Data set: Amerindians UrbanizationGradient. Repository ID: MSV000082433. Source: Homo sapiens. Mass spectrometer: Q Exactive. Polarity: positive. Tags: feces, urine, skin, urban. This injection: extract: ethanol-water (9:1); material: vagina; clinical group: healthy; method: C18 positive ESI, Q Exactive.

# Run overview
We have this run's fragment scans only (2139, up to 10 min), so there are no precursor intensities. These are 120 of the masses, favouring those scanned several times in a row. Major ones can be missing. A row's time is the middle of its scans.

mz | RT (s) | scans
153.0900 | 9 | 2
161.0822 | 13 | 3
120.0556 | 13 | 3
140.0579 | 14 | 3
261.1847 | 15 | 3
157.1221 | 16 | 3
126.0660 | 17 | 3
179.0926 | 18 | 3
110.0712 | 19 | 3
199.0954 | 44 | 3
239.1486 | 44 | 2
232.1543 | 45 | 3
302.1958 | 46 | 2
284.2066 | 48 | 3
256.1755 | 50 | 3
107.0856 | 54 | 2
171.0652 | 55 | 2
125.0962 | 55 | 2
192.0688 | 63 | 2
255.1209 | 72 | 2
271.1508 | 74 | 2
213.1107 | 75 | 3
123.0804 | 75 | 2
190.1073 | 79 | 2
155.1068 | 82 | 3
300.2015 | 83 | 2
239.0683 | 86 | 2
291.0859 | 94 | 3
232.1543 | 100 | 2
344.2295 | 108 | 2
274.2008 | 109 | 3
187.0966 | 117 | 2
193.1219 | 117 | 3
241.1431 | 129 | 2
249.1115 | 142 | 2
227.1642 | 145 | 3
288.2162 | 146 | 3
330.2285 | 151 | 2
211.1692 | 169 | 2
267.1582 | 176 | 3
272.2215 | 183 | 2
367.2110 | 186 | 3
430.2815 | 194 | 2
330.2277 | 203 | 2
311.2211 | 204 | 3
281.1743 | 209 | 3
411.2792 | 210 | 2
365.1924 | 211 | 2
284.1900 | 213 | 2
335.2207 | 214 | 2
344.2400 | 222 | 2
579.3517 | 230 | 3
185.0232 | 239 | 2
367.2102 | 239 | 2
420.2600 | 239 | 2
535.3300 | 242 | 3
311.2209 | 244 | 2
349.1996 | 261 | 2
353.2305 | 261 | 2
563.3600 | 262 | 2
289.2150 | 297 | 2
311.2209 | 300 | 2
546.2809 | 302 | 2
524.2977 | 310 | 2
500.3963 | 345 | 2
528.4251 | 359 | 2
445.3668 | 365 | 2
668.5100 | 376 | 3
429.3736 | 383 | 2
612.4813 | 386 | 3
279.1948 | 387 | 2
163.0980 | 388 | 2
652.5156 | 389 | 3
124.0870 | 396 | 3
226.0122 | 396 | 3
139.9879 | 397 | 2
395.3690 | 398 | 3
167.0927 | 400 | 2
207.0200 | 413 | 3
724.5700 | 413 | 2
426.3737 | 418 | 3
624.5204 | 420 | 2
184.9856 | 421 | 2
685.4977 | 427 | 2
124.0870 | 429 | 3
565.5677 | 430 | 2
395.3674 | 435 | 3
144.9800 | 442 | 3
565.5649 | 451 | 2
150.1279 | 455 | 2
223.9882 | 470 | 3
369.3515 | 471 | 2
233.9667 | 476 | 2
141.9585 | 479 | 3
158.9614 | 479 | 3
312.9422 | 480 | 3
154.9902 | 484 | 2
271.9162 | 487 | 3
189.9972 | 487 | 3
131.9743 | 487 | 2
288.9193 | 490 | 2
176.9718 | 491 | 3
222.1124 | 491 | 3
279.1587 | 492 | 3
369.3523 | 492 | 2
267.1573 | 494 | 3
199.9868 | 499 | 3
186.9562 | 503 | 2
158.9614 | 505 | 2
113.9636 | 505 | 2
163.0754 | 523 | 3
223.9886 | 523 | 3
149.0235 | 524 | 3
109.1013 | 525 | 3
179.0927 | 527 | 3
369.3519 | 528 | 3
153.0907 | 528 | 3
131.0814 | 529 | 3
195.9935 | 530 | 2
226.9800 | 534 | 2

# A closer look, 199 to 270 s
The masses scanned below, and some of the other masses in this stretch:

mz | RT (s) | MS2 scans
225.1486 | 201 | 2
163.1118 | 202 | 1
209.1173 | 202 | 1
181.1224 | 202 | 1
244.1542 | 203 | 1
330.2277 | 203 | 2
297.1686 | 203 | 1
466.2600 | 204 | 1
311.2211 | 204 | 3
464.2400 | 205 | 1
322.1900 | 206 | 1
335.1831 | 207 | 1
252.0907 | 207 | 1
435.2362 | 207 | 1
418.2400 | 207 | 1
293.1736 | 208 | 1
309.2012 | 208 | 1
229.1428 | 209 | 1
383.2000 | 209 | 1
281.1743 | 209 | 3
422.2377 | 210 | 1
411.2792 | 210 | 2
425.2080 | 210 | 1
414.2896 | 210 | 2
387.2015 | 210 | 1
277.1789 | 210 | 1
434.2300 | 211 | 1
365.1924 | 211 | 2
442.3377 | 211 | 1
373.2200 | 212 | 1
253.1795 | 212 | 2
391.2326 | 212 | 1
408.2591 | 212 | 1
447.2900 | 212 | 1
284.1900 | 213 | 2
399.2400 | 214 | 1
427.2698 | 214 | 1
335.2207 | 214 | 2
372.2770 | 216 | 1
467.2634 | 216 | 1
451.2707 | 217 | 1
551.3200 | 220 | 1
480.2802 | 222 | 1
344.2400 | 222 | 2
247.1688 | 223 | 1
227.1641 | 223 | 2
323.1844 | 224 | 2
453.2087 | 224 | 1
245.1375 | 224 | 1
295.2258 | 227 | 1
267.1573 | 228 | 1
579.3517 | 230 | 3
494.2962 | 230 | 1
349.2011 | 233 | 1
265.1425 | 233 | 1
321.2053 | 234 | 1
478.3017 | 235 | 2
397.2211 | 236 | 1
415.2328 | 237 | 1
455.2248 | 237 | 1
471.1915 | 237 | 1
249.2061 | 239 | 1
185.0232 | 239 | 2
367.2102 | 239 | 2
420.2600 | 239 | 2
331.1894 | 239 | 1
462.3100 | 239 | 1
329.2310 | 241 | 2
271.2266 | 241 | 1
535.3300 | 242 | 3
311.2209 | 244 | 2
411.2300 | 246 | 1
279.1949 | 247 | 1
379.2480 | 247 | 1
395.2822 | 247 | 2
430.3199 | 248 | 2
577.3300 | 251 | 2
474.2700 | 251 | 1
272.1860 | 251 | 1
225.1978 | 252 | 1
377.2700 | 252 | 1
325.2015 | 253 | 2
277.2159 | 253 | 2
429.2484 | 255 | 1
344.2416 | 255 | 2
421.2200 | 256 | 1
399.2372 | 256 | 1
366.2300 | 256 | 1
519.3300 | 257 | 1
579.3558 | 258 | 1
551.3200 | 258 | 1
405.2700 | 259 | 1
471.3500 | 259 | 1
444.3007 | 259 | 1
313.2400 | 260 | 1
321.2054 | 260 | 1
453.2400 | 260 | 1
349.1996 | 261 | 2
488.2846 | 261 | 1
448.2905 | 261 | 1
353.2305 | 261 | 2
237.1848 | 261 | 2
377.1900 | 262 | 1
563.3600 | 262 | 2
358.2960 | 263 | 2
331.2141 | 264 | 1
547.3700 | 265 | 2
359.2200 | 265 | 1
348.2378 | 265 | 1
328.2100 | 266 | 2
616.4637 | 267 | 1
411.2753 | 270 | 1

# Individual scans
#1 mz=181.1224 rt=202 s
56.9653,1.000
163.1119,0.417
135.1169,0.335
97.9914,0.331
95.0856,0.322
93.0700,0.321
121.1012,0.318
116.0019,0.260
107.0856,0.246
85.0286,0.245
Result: The ion is C11H17O2+.
Peak assignments: 85.0286 C4H5O2+ loss of C7H12; 93.0700 C7H9+ loss of C4H8O2; 95.0856 C7H11+ loss of C4H6O2; 107.0856 C8H11+ loss of C3H6O2; 135.1169 C10H15+ loss of CH2O2; 163.1119 C11H15O+ loss of H2O

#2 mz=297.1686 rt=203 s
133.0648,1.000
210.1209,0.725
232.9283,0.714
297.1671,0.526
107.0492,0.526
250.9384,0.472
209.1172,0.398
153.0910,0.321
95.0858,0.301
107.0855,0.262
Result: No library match. No formula scored well. Low-mass fragments fit 107.0855 C8H11+, 107.0492 C7H7O+, 95.0858 C7H11+.

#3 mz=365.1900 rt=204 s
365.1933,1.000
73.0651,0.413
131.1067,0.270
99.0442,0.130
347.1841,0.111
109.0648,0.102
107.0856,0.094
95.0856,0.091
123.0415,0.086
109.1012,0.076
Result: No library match. No formula scored well. Low-mass fragments fit 109.1012 C8H13+, 107.0856 C8H11+, 99.0442 C5H7O2+, 95.0856 C7H11+, 73.0651 C4H9O+.

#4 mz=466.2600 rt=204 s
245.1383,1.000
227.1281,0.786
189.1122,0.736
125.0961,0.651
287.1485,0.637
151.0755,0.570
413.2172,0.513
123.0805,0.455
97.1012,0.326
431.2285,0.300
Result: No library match. No formula scored well. Low-mass fragments fit 97.1012 C7H13+.

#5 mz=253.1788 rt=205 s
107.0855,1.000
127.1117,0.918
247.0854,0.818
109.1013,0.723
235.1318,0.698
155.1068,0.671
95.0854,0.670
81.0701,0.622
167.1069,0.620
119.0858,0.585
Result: Likely formula C15H24O3 ([M+H]+, ion C15H25O3+).
Peak assignments: 81.0701 C6H9+; 95.0854 C7H11+; 107.0855 C8H11+; 109.1013 C8H13+; 119.0858 C9H11+; 127.1117 C8H15O+; 155.1068 C9H15O2+ loss of C6H10O; 167.1069 C10H15O2+ loss of C5H10O

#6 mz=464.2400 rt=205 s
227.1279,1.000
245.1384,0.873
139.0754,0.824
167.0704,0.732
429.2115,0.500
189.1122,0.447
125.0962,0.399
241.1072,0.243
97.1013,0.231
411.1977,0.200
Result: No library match. Ranked ion formulas (unconfirmed): C23H34N3O7+ 0.10. Low-mass fragments fit 97.1013 C7H13+.

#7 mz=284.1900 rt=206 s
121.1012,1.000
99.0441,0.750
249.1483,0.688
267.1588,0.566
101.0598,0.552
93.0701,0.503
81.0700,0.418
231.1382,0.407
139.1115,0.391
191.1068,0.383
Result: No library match. No formula scored well. Low-mass fragments fit 93.0701 C7H9+, 81.0700 C6H9+.

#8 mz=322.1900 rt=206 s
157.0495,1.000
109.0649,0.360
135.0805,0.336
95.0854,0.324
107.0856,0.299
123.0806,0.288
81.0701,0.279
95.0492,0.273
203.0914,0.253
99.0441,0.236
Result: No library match. No formula scored well. Low-mass fragments fit 109.0649 C7H9O+, 107.0856 C8H11+, 99.0441 C5H7O2+, 95.0854 C7H11+, 95.0492 C6H7O+, 81.0701 C6H9+.

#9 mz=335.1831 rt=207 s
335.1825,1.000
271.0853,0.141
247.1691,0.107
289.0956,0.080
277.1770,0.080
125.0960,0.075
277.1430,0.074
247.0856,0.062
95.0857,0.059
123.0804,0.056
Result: Likely formula C17H28O5 ([M+Na]+, ion C17H28NaO5+). Another ion of the same compound would help confirm this.
Peak assignments: 95.0857 C7H11+; 247.1691 C16H23O2+; 277.1770 C15H26NaO3+ loss of C2H2O2; 335.1825 C17H28NaO5+ precursor

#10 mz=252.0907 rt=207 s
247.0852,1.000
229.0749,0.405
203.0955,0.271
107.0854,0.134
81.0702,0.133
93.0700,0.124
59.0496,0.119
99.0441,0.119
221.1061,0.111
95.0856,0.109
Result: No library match. No formula scored well. Low-mass fragments fit 107.0854 C8H11+, 95.0856 C7H11+, 93.0700 C7H9+, 81.0702 C6H9+, 59.0496 C3H7O+.

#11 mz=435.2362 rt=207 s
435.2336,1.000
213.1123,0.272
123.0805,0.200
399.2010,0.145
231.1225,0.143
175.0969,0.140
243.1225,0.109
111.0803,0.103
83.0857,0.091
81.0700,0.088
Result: Ion formula probably C22H36NaO7+. This scan alone may not settle the call.
Peak assignments: 81.0700 C6H9+; 83.0857 C6H11+; 111.0803 C7H11O+; 175.0969 C8H15O4+; 213.1123 C11H17O4+; 231.1225 C11H19O5+; 243.1225 C12H19O5+; 435.2336 C22H36NaO7+ precursor

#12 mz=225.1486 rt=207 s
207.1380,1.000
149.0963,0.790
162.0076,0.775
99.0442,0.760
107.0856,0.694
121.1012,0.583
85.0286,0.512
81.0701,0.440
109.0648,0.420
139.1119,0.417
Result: Likely formula C13H20O3 ([M+H]+, ion C13H21O3+).
Peak assignments: 81.0701 C6H9+; 85.0286 C4H5O2+; 99.0442 C5H7O2+; 107.0856 C8H11+; 109.0648 C7H9O+; 139.1119 C9H15O+ loss of C4H6O2; 149.0963 C10H13O+ loss of C3H8O2; 207.1380 C13H19O2+ loss of H2O

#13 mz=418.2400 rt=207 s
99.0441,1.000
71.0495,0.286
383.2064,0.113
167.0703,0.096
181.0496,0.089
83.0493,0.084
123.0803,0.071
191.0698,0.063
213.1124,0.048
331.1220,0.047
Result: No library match. No formula scored well. Low-mass fragments fit 83.0493 C5H7O+, 71.0495 C4H7O+.

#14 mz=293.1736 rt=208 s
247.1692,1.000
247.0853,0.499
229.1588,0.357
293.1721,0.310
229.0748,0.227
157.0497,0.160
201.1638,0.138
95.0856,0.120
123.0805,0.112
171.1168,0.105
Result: Ion formula probably C17H25O4+. This scan alone may not settle the call.
Peak assignments: 95.0856 C7H11+; 157.0497 C7H9O4+; 171.1168 C13H15+; 201.1638 C15H21+ loss of C2H4O4; 229.1588 C16H21O+ loss of CH2O2 + H2O; 247.1692 C16H23O2+ loss of CH2O2; 293.1721 C17H25O4+ precursor

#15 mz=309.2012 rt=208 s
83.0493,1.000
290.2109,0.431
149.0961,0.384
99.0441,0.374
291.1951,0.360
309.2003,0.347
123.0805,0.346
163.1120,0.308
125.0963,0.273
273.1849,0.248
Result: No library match. No formula scored well. Low-mass fragments fit 163.1120 C11H15O+, 83.0493 C5H7O+.

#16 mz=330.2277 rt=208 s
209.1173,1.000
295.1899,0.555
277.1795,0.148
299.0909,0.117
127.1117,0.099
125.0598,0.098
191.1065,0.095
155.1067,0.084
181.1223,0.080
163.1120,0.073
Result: Comes out with scan 9, and together they fit one molecule, C17H28O5, as [M+Na]+ there and [M+NH4]+ here. The ion is then C17H32NO5+.

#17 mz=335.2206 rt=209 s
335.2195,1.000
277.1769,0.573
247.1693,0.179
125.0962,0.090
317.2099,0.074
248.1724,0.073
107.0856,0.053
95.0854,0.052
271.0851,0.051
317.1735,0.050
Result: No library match. No formula scored well. Precursor loses H2O to 317.2099. Low-mass fragments fit 107.0856 C8H11+, 95.0854 C7H11+.

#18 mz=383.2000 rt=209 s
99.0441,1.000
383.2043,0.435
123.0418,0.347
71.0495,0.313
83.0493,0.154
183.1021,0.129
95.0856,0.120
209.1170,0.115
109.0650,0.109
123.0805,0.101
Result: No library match. No formula scored well. Low-mass fragments fit 109.0650 C7H9O+, 95.0856 C7H11+, 83.0493 C5H7O+, 71.0495 C4H7O+.

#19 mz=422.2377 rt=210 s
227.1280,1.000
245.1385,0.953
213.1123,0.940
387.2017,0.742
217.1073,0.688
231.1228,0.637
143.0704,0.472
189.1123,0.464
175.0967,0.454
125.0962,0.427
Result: Ion formula probably C19H36NO9+.
Peak assignments: 143.0704 C7H11O3+; 175.0967 C8H15O4+; 189.1123 C9H17O4+; 213.1123 C11H17O4+; 217.1073 C10H17O5+; 227.1280 C12H19O4+; 231.1228 C11H19O5+; 245.1385 C12H21O5+; 387.2017 C19H31O8+ loss of H2O + NH3

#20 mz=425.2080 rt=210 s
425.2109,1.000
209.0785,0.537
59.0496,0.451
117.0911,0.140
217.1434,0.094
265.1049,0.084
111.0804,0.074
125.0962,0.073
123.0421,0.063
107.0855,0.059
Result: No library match. No formula scored well. Low-mass fragments fit 117.0911 C6H13O2+, 107.0855 C8H11+, 59.0496 C3H7O+.

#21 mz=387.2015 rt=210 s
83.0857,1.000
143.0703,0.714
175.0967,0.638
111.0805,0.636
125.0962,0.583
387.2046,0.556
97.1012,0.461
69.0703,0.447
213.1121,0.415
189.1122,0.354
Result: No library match. Ranked ion formulas (unconfirmed): C19H31O8+ 0.79. If C19H31O8+: peaks explained: 213.1121 C11H17O4+, 189.1122 C9H17O4+, 175.0967 C8H15O4+, 143.0703 C7H11O3+, 111.0805 C7H11O+, 97.1012 C7H13+, 83.0857 C6H11+, 69.0703 C5H9+.

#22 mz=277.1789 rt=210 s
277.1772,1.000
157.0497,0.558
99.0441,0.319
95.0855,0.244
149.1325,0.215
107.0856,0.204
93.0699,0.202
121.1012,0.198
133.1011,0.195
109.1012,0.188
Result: Comes out with scan 9, and the two masses fit one molecule, C17H28O5, as [M+Na]+ there and [M+H-2H2O]+ here. Without that clue: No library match. No formula scored well. Low-mass fragments fit 149.1325 C11H17+, 109.1012 C8H13+, 107.0856 C8H11+, 95.0855 C7H11+, 93.0699 C7H9+.

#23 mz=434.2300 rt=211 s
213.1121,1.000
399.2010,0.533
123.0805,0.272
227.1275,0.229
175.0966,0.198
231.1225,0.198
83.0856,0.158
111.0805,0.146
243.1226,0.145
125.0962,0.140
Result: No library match. No formula scored well. Low-mass fragments fit 83.0856 C6H11+.

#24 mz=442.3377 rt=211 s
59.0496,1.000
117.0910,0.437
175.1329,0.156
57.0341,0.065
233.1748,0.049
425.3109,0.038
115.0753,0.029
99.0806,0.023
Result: [M+NH4]+ of C21H44O8, probably PPG (7), CC(O)COC(C)COC(C)COC(C)COC(C)COC(C)COC(C)CO. Class: Organooxygen compounds.
Ranked candidates for C21H44O8 [M+NH4]+: PPG (7), CC(O)COC(C)COC(C)COC(C)COC(C)COC(C)COC(C)CO, p=0.86; CC(O)COCC(C)OCC(C)OCC(C)OCC(C)OCC(C)OCC(C)O, p=0.03; other, p=0.11
Peak assignments: 57.0341 C3H5O+; 59.0496 C3H7O+; 117.0910 C6H13O2+; 175.1329 C9H19O3+; 233.1748 C12H25O4+

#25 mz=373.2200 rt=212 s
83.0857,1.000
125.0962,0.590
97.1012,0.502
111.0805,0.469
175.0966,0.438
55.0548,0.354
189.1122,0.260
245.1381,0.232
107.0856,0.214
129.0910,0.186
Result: Ion formula probably C19H33O7+.
Peak assignments: 55.0548 C4H7+; 83.0857 C6H11+; 97.1012 C7H13+; 107.0856 C8H11+; 111.0805 C7H11O+; 129.0910 C7H13O2+; 175.0966 C8H15O4+; 189.1122 C9H17O4+; 245.1381 C12H21O5+

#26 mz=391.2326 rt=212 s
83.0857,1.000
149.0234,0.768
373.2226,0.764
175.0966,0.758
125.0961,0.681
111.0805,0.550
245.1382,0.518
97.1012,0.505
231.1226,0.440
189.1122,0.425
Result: Ion formula probably C19H35O8+.
Peak assignments: 83.0857 C6H11+; 97.1012 C7H13+; 111.0805 C7H11O+; 149.0234 C8H5O3+; 175.0966 C8H15O4+; 189.1122 C9H17O4+; 231.1226 C11H19O5+; 245.1382 C12H21O5+; 373.2226 C19H33O7+ loss of H2O

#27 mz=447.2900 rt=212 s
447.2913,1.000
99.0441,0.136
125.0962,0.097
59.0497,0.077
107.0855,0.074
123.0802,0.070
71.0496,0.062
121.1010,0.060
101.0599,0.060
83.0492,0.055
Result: [M+Na]+ of C21H44O8; best candidate, uncertain: PPG (7), CC(O)COC(C)COC(C)COC(C)COC(C)COC(C)COC(C)CO. Another ion of the same compound would help confirm this.
Peak assignments: 59.0497 C3H7O+; 71.0496 C4H7O+; 83.0492 C5H7O+; 99.0441 C5H7O2+; 101.0599 C5H9O2+; 107.0855 C8H11+; 447.2913 C21H44NaO8+ precursor

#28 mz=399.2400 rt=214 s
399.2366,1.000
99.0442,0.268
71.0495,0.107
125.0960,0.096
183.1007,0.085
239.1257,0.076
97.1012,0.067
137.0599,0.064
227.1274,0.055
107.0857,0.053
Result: Ion formula probably C21H35O7+.
Peak assignments: 71.0495 C4H7O+; 97.1012 C7H13+; 99.0442 C5H7O2+; 107.0857 C8H11+; 137.0599 C8H9O2+; 227.1274 C12H19O4+; 399.2366 C21H35O7+ precursor

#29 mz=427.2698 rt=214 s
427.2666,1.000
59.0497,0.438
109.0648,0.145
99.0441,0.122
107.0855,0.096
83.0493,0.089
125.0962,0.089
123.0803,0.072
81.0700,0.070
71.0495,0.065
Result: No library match. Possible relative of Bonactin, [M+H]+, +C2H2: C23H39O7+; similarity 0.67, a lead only. Ranked ion formulas (unconfirmed): C23H39O7+ 0.69; C24H35N4O3+ 0.15. If C23H39O7+: peaks explained: 109.0648 C7H9O+, 107.0855 C8H11+, 99.0441 C5H7O2+, 83.0493 C5H7O+, 81.0700 C6H9+, 71.0495 C4H7O+, 59.0497 C3H7O+.

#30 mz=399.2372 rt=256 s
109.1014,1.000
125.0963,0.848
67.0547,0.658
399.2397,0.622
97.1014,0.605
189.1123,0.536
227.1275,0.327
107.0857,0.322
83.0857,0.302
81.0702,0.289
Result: Likely formula C21H34O7 ([M+H]+, ion C21H35O7+).
Peak assignments: 67.0547 C5H7+; 81.0702 C6H9+; 83.0857 C6H11+; 97.1014 C7H13+; 107.0857 C8H11+; 109.1014 C8H13+; 189.1123 C9H17O4+; 227.1275 C12H19O4+; 399.2397 C21H35O7+ precursor

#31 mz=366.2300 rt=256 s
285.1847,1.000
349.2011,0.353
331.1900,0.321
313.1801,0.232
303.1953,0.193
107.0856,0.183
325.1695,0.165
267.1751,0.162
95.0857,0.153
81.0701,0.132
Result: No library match. No formula scored well. Low-mass fragments fit 107.0856 C8H11+, 95.0857 C7H11+, 81.0701 C6H9+.

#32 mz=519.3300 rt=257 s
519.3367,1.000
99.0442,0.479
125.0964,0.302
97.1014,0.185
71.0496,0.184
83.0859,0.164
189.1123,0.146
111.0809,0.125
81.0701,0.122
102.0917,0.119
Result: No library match. No formula scored well. Low-mass fragments fit 111.0809 C7H11O+, 102.0917 C5H12NO+, 99.0442 C5H7O2+, 97.1014 C7H13+, 83.0859 C6H11+, 81.0701 C6H9+, 71.0496 C4H7O+.

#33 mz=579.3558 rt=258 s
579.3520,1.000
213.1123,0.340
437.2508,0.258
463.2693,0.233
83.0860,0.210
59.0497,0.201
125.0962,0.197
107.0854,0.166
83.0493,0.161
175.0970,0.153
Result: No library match. No formula scored well. Low-mass fragments fit 107.0854 C8H11+, 83.0860 C6H11+, 83.0493 C5H7O+, 59.0497 C3H7O+.

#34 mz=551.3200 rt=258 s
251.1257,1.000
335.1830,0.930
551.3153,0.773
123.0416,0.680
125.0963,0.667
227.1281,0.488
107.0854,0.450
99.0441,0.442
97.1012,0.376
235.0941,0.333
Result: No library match. Ranked ion formulas (unconfirmed): C28H48NaO9+ 0.14. Low-mass fragments fit 107.0854 C8H11+, 97.1012 C7H13+.

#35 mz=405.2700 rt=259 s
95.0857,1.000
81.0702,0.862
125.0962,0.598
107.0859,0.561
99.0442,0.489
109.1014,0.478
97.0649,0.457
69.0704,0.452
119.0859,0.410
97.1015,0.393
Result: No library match. Ranked ion formulas (unconfirmed): C18H37N4O6+ 0.20. Low-mass fragments fit 119.0859 C9H11+, 109.1014 C8H13+, 107.0859 C8H11+, 99.0442 C5H7O2+, 97.1015 C7H13+, 97.0649 C6H9O+, 95.0857 C7H11+, 81.0702 C6H9+, 69.0704 C5H9+.

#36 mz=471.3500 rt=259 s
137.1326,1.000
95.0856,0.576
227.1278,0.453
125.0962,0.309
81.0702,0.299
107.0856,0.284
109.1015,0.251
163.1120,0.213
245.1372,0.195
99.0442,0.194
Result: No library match. Ranked ion formulas (unconfirmed): C27H51O4S+ 0.68. The first would be C27H50O4S as [M+H]+. If C27H51O4S+: assigned ions: 245.1372 C16H21S+, 227.1278 C12H19O4+, 163.1120 C11H15O+, 137.1326 C10H17+, 109.1015 C8H13+, 107.0856 C8H11+, 99.0442 C5H7O2+, 95.0856 C7H11+, 81.0702 C6H9+.

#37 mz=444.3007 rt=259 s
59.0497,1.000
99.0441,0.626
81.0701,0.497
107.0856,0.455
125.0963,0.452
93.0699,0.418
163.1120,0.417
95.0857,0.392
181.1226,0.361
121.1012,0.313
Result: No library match. No formula scored well. Low-mass fragments fit 163.1120 C11H15O+, 107.0856 C8H11+, 99.0441 C5H7O2+, 95.0857 C7H11+, 93.0699 C7H9+, 81.0701 C6H9+, 59.0497 C3H7O+.

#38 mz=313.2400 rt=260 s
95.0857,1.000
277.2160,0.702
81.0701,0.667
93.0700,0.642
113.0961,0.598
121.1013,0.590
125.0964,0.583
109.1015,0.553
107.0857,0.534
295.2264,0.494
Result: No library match. No formula scored well. Low-mass fragments fit 109.1015 C8H13+, 107.0857 C8H11+, 95.0857 C7H11+, 93.0700 C7H9+, 81.0701 C6H9+.

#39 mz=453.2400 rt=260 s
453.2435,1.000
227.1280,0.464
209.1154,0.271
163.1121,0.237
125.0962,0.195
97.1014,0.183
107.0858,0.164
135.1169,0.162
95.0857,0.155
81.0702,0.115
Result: Ion formula probably C26H38KO4+. Another ion of the same compound would help confirm this.
Peak assignments: 81.0702 C6H9+; 95.0857 C7H11+; 97.1014 C7H13+; 107.0858 C8H11+; 135.1169 C10H15+; 163.1121 C11H15O+; 227.1280 C12H19O4+; 453.2435 C26H38KO4+ precursor

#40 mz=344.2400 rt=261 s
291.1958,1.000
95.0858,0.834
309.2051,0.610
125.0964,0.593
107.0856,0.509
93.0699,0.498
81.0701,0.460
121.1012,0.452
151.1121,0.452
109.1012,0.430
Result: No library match. No formula scored well. Low-mass fragments fit 109.1012 C8H13+, 107.0856 C8H11+, 95.0858 C7H11+, 93.0699 C7H9+, 81.0701 C6H9+.

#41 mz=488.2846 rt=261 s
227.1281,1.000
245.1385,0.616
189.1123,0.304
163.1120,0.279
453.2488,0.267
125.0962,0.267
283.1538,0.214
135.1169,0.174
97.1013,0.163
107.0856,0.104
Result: Likely formula C24H38O9 ([M+NH4]+, ion C24H42NO9+). Another ion of the same compound would help confirm this.
Peak assignments: 97.1013 C7H13+; 107.0856 C8H11+; 135.1169 C10H15+; 163.1120 C11H15O+; 189.1123 C9H17O4+; 227.1281 C12H19O4+; 245.1385 C12H21O5+; 283.1538 C15H23O5+; 453.2488 C24H37O8+ loss of H2O + NH3

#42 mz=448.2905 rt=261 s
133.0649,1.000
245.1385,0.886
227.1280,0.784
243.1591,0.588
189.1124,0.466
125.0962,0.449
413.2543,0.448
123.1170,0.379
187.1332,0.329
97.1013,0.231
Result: Ion formula probably C22H42NO8+.
Peak assignments: 97.1013 C7H13+; 123.1170 C9H15+; 133.0649 C9H9O+; 187.1332 C10H19O3+; 189.1124 C9H17O4+; 227.1280 C12H19O4+; 243.1591 C13H23O4+; 245.1385 C12H21O5+; 413.2543 C22H37O7+ loss of H2O + NH3

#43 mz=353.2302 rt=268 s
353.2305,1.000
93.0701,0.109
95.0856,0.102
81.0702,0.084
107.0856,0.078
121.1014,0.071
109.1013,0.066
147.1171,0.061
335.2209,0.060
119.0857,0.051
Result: Likely formula C20H32O5 ([M+H]+, ion C20H33O5+). This scan alone may not settle the call.
Peak assignments: 81.0702 C6H9+; 93.0701 C7H9+; 95.0856 C7H11+; 107.0856 C8H11+; 109.1013 C8H13+; 119.0857 C9H11+; 147.1171 C11H15+; 335.2209 C20H31O4+ loss of H2O; 353.2305 C20H33O5+ precursor

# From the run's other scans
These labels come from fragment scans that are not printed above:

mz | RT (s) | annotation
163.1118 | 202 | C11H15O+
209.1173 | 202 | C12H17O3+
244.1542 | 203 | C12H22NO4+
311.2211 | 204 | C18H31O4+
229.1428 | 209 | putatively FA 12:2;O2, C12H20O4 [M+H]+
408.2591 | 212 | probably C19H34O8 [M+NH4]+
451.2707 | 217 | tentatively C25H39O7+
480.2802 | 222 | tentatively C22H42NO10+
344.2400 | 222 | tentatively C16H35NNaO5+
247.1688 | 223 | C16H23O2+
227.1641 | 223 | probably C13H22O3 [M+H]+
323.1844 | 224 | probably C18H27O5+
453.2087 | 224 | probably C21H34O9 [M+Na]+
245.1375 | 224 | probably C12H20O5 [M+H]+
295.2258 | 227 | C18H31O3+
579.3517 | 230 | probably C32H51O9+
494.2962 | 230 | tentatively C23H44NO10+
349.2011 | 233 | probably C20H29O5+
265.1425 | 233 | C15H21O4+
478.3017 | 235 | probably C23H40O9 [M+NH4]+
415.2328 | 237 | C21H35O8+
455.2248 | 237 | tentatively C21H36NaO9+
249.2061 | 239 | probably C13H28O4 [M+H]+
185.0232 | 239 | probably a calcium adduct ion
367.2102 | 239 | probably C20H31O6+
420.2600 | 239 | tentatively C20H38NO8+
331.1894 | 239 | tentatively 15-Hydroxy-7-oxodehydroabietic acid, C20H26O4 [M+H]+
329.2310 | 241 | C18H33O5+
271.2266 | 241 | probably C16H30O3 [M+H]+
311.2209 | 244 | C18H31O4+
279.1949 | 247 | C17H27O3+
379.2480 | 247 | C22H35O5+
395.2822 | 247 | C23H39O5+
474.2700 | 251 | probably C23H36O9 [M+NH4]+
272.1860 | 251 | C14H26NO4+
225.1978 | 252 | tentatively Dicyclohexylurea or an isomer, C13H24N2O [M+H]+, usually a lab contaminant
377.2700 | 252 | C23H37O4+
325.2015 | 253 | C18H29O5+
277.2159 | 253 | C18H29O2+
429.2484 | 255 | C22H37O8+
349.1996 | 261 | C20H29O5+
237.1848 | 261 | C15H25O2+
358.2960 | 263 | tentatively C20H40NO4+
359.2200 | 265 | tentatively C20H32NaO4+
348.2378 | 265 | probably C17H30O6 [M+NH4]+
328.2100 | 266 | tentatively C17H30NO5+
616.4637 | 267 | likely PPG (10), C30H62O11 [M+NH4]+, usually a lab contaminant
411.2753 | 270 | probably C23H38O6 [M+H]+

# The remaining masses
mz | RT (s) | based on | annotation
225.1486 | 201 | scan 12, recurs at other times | probably C13H20O3 [M+H]+ (perhaps background, or a peak's tail)
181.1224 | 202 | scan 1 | C11H17O2+
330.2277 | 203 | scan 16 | probably C17H28O5 [M+NH4]+ (the spectrum may be mixed)
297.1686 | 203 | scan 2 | not assigned
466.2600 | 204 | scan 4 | not assigned
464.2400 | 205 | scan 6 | not assigned
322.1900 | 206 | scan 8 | not assigned
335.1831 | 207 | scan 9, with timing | probably [M+Na]+ of the molecule that gives 330.2277 (C17H28O5)
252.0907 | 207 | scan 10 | not assigned
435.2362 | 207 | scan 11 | tentatively C22H36NaO7+
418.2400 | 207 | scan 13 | not assigned
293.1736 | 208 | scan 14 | tentatively C17H25O4+
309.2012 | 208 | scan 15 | not assigned
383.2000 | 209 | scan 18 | not assigned
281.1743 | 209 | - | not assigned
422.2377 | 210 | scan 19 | tentatively C19H36NO9+
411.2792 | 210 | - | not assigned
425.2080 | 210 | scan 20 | not assigned
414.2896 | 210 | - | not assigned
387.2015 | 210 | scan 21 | not assigned
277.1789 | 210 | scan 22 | not assigned
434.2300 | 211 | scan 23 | not assigned
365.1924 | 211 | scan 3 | not assigned
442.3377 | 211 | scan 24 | likely PPG (7), C21H44O8 [M+NH4]+, usually a lab contaminant
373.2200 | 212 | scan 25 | tentatively C19H33O7+
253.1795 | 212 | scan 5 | probably C15H24O3 [M+H]+
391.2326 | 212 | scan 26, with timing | probably [M+H]+ of the molecule that gives 408.2591 (C19H34O8)
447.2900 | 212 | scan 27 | tentatively PPG (7), C21H44O8 [M+Na]+, usually a lab contaminant
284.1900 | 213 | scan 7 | not assigned
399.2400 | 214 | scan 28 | tentatively C21H35O7+
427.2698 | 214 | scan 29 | not assigned
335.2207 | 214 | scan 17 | not assigned
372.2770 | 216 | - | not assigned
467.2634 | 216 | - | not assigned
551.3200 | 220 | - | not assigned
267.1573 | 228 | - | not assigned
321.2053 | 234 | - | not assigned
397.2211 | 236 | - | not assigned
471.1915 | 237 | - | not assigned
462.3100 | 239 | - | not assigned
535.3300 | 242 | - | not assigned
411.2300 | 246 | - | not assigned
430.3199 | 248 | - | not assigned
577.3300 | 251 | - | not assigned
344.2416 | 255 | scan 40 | not assigned
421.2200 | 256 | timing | probably [M+Na]+ of the molecule that gives 399.2372 (C21H34O7)
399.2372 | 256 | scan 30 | probably C21H34O7 [M+H]+
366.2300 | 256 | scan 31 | not assigned
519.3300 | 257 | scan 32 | not assigned
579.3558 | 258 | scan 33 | not assigned
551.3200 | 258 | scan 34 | not assigned
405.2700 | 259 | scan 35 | not assigned
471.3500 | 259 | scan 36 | not assigned
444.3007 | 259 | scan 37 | not assigned
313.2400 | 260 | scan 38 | not assigned
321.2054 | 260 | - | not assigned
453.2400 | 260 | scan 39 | tentatively C26H38KO4+
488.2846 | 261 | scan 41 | probably C24H38O9 [M+NH4]+
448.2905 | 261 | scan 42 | tentatively C22H42NO8+
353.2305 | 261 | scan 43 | probably C20H32O5 [M+H]+
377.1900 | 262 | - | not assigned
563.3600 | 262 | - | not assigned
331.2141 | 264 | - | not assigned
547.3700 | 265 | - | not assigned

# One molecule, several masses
- At 203 s, 2 masses probably come from one molecule, C17H28O5: 330.2277 [M+NH4]+ and 335.1831 [M+Na]+.
- At 212 s, 2 masses probably come from one molecule, C19H34O8: 408.2591 [M+NH4]+ and 391.2326 [M+H]+.
- At 256 s, 2 masses probably come from one molecule, C21H34O7: 399.2372 [M+H]+ and 421.2200 [M+Na]+.